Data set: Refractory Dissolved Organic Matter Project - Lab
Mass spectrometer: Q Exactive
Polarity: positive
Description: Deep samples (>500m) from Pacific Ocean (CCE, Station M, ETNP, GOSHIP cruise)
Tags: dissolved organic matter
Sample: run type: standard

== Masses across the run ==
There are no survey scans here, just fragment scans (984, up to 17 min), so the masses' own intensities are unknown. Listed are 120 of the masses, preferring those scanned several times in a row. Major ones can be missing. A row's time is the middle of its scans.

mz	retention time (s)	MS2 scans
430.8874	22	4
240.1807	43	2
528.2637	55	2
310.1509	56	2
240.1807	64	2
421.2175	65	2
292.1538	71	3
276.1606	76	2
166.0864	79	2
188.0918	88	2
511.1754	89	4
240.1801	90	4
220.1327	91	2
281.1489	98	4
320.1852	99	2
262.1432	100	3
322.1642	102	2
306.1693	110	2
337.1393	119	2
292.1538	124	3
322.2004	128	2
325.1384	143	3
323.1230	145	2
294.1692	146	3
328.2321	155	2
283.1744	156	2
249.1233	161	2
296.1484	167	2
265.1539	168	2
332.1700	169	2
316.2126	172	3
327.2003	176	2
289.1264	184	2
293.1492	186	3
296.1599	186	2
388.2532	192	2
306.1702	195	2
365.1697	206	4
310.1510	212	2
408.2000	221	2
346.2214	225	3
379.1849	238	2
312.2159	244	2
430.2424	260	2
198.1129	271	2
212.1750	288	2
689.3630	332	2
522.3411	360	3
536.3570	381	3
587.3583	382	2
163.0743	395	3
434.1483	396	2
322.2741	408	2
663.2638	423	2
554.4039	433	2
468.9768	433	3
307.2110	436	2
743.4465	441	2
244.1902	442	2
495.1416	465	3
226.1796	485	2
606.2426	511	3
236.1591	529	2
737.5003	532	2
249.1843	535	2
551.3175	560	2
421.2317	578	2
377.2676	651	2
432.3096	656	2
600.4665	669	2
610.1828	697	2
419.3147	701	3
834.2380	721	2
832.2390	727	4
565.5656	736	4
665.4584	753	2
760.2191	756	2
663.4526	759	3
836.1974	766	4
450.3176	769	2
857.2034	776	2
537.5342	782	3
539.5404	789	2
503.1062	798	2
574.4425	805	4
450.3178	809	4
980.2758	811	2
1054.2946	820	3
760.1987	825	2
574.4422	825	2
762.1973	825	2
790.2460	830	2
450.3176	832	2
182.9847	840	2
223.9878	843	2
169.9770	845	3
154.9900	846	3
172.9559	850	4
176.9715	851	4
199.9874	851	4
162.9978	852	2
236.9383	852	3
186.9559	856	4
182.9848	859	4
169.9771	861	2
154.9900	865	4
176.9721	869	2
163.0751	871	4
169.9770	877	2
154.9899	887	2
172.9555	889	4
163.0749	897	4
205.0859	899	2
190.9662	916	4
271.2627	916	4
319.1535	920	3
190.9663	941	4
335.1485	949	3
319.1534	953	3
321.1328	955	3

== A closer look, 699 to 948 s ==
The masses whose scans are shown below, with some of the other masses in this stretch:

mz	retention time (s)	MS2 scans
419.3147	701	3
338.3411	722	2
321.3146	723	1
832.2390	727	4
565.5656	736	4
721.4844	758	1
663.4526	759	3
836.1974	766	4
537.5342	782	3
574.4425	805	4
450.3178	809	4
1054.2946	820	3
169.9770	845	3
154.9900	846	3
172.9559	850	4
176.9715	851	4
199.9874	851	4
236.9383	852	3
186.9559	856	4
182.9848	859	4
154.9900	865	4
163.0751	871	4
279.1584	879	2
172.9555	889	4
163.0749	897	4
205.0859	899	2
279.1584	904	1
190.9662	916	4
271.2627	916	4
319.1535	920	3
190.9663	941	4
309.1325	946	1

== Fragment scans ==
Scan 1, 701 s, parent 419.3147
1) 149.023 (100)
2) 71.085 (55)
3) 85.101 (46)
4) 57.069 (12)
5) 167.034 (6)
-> Formula only (level 4): ion C26H43O4+; adduct uncertain.
Peak assignments:
  m/z 167.034 C8H7O4+
  m/z 149.023 C8H5O3+
  m/z 85.101 C6H13+
  m/z 71.085 C5H11+
  m/z 57.069 C4H9+

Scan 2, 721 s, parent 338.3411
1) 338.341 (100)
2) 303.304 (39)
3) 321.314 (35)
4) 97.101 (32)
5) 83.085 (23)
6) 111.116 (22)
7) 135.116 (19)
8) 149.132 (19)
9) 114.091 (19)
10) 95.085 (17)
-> C22H44NO+; most likely C22H43NO as [M+H]+. No structure assigned. Estimated probability 0.98.
Peak assignments:
  m/z 338.341 C22H44NO+ precursor
  m/z 321.314 C22H41O+
  m/z 303.304 C22H39+
  m/z 149.132 C11H17+
  m/z 135.116 C10H15+
  m/z 114.091 C6H12NO+
  m/z 111.116 C8H15+
  m/z 97.101 C7H13+
  m/z 95.085 C7H11+
  m/z 83.085 C6H11+

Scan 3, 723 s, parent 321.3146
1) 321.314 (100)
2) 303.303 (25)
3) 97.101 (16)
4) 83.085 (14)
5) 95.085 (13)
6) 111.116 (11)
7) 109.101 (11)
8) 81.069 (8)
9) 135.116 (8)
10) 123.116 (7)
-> Elutes with scan 2, and the two masses fit one molecule, C22H43NO, as [M+H]+ there and [M+H-NH3]+ here. So this ion is probably C22H41O+.
Peak assignments:
  m/z 321.314 C22H41O+ precursor
  m/z 303.303 C22H39+
  m/z 135.116 C10H15+
  m/z 123.116 C9H15+
  m/z 111.116 C8H15+
  m/z 109.101 C8H13+
  m/z 97.101 C7H13+
  m/z 95.085 C7H11+
  m/z 83.085 C6H11+
  m/z 81.069 C6H9+

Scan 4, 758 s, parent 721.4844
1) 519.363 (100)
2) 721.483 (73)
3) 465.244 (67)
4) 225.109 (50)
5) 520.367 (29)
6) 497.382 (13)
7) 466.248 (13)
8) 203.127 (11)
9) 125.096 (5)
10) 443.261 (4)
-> C39H70NaO10+; most likely C39H70O10 as [M+Na]+. No structure assigned. Estimated probability 0.98.
Peak assignments:
  m/z 721.483 C39H70NaO10+ precursor
  m/z 519.363 C29H52NaO6+
  m/z 497.382 C29H53O6+
  m/z 465.244 C23H38NaO8+
  m/z 225.109 C10H18NaO4+
  m/z 203.127 C10H19O4+
  m/z 125.096 C8H13O+
Candidates for C39H70O10 [M+Na]+, with the chance of each:
  CCCCCCCCCCCCCCCC(=O)OCC(COC(=O)CCCCCCCC(=O)OC)OC(=O)CCCCCCCC(=O)OC (in silico), p=16%
  CCCCCCCCCCCCCCCC(=O)OC(COC(=O)CCCCCCCC(=O)OC)COC(=O)CCCCCCCC(=O)OC (in silico), p=5%
  other, p=79%

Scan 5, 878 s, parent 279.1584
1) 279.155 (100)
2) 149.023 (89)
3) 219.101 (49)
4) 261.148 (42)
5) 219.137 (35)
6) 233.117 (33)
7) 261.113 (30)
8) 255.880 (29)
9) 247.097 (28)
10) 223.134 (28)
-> The ion is C16H23O4+. Estimated probability 1.00.
Peak assignments:
  m/z 279.155 C16H23O4+ precursor
  m/z 261.148 C16H21O3+
  m/z 233.117 C14H17O3+
  m/z 219.137 C14H19O2+
  m/z 219.101 C13H15O3+
  m/z 149.023 C8H5O3+
Candidates for C16H22O4 [M+H]+, with the chance of each:
  Dibutyl phthalate, CCCCOC(=O)c1ccccc1C(=O)OCCCC, p=7%
  Octyl hydrogen phthalate, CCCCCCCCOC(=O)c1ccccc1C(=O)O, p=4%
  Diisobutyl phthalate, CC(C)COC(=O)c1ccccc1C(=O)OCC(C)C, p=4%
  other, p=85%

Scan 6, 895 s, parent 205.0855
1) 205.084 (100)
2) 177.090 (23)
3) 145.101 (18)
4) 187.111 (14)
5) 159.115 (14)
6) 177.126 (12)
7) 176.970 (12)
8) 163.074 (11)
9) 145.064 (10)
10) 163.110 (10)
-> The ion is C12H13O3+. A better scan would help confirm this.

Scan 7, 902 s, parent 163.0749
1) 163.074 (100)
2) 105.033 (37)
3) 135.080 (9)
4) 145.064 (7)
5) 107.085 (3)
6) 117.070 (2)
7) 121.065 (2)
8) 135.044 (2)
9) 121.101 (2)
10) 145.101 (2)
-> The ion is C10H11O2+. Estimated probability 1.00.
Peak assignments:
  m/z 163.074 C10H11O2+ precursor
  m/z 145.064 C10H9O+
  m/z 135.080 C9H11O+
  m/z 135.044 C8H7O2+
  m/z 121.065 C8H9O+
  m/z 117.070 C9H9+
  m/z 107.085 C8H11+
  m/z 105.033 C7H5O+

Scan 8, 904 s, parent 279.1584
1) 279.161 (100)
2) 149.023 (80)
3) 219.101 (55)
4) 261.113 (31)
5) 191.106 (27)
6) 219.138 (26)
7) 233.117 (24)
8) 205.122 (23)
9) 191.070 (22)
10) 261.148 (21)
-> C16H23O4+; most likely C16H22O4 as [M+H]+. No structure assigned. Estimated probability 0.95.
Peak assignments:
  m/z 279.161 C16H23O4+ precursor
  m/z 261.148 C16H21O3+
  m/z 219.101 C13H15O3+
  m/z 205.122 C13H17O2+
  m/z 191.106 C12H15O2+
  m/z 191.070 C11H11O3+
  m/z 149.023 C8H5O3+

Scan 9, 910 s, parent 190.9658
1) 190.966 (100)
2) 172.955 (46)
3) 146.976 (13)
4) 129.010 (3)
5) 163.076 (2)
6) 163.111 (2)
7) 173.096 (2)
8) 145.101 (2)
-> C7H5Cl2O2+; most likely C7H4Cl2O2 as [M+H]+. No structure assigned. Estimated probability 0.98.
Peak assignments:
  m/z 190.966 C7H5Cl2O2+ precursor
  m/z 172.955 C7H3Cl2O+
  m/z 146.976 C6H5Cl2+
Candidates for C7H4Cl2O2 [M+H]+, with the chance of each:
  2,4-Dichlorobenzoic acid, O=C(O)c1ccc(Cl)cc1Cl, p=21%
  2,6-dichlorobenzoic acid, O=C(O)c1c(Cl)cccc1Cl, p=10%
  2,5-dichlorobenzoic acid, O=C(O)c1cc(Cl)ccc1Cl, p=9%
  3,4-dichlorobenzoic acid, O=C(O)c1ccc(Cl)c(Cl)c1, p=5%
  2,3-dichlorobenzoic acid, O=C(O)c1cccc(Cl)c1Cl, p=5%
  other, p=50%

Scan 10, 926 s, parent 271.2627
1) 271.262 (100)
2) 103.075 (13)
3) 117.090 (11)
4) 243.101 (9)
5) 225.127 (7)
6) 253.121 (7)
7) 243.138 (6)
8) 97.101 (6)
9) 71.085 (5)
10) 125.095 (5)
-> The ion is C17H35O2+.

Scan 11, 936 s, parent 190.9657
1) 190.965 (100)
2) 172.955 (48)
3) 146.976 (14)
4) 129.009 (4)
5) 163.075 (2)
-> C7H5Cl2O2+; most likely C7H4Cl2O2 as [M+H]+. No structure assigned. Estimated probability 0.99. Class: Benzene and substituted derivatives.
Peak assignments:
  m/z 190.965 C7H5Cl2O2+ precursor
  m/z 172.955 C7H3Cl2O+
  m/z 146.976 C6H5Cl2+
Candidates for C7H4Cl2O2 [M+H]+, with the chance of each:
  2,4-Dichlorobenzoic acid, O=C(O)c1ccc(Cl)cc1Cl, p=21%
  2,6-dichlorobenzoic acid, O=C(O)c1c(Cl)cccc1Cl, p=10%
  2,5-dichlorobenzoic acid, O=C(O)c1cc(Cl)ccc1Cl, p=9%
  3,4-dichlorobenzoic acid, O=C(O)c1ccc(Cl)c(Cl)c1, p=5%
  2,3-dichlorobenzoic acid, O=C(O)c1cccc(Cl)c1Cl, p=5%
  other, p=50%

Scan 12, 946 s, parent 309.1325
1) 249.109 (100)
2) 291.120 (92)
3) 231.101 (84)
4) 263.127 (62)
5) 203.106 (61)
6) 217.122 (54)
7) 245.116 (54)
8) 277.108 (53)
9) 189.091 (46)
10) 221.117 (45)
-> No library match. No formula scored well. Precursor loses CH2O2 to 263.127, CH2O2 + H2O to 245.116.

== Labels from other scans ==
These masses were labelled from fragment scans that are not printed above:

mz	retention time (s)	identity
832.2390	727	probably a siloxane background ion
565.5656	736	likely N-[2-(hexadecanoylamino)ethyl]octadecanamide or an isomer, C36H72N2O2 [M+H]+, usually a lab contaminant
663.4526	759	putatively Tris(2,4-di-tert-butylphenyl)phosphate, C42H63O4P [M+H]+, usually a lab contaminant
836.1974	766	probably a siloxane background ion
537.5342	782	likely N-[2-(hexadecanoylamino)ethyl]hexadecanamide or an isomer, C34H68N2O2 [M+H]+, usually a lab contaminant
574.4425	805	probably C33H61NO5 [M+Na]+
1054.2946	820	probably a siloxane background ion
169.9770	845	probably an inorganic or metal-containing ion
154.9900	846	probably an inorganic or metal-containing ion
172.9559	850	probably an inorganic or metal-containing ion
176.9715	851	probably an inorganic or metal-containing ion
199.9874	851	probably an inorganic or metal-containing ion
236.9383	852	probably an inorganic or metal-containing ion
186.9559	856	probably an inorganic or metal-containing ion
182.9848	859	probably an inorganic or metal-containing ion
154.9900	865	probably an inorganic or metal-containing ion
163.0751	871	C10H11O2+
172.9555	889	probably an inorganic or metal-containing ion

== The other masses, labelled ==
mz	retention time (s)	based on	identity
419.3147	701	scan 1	C26H43O4+
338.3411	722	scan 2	probably C22H43NO [M+H]+
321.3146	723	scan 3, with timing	probably [M+H-NH3]+ of the molecule that gives 338.3411 (C22H43NO)
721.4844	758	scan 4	probably C39H70O10 [M+Na]+
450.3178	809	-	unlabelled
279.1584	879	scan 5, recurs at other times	C16H23O4+ (perhaps background, or a peak's tail)
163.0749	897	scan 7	C10H11O2+
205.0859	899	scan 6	probably C12H13O3+
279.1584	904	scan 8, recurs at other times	probably C16H22O4 [M+H]+ (perhaps background, or a peak's tail)
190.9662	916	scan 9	probably C7H4Cl2O2 [M+H]+
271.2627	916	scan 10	probably C17H35O2+
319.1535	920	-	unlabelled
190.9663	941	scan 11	probably C7H4Cl2O2 [M+H]+
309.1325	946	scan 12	unlabelled

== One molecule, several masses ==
- At 722 s, 2 masses probably come from one molecule, C22H43NO: 338.3411 [M+H]+ and 321.3146 [M+H-NH3]+.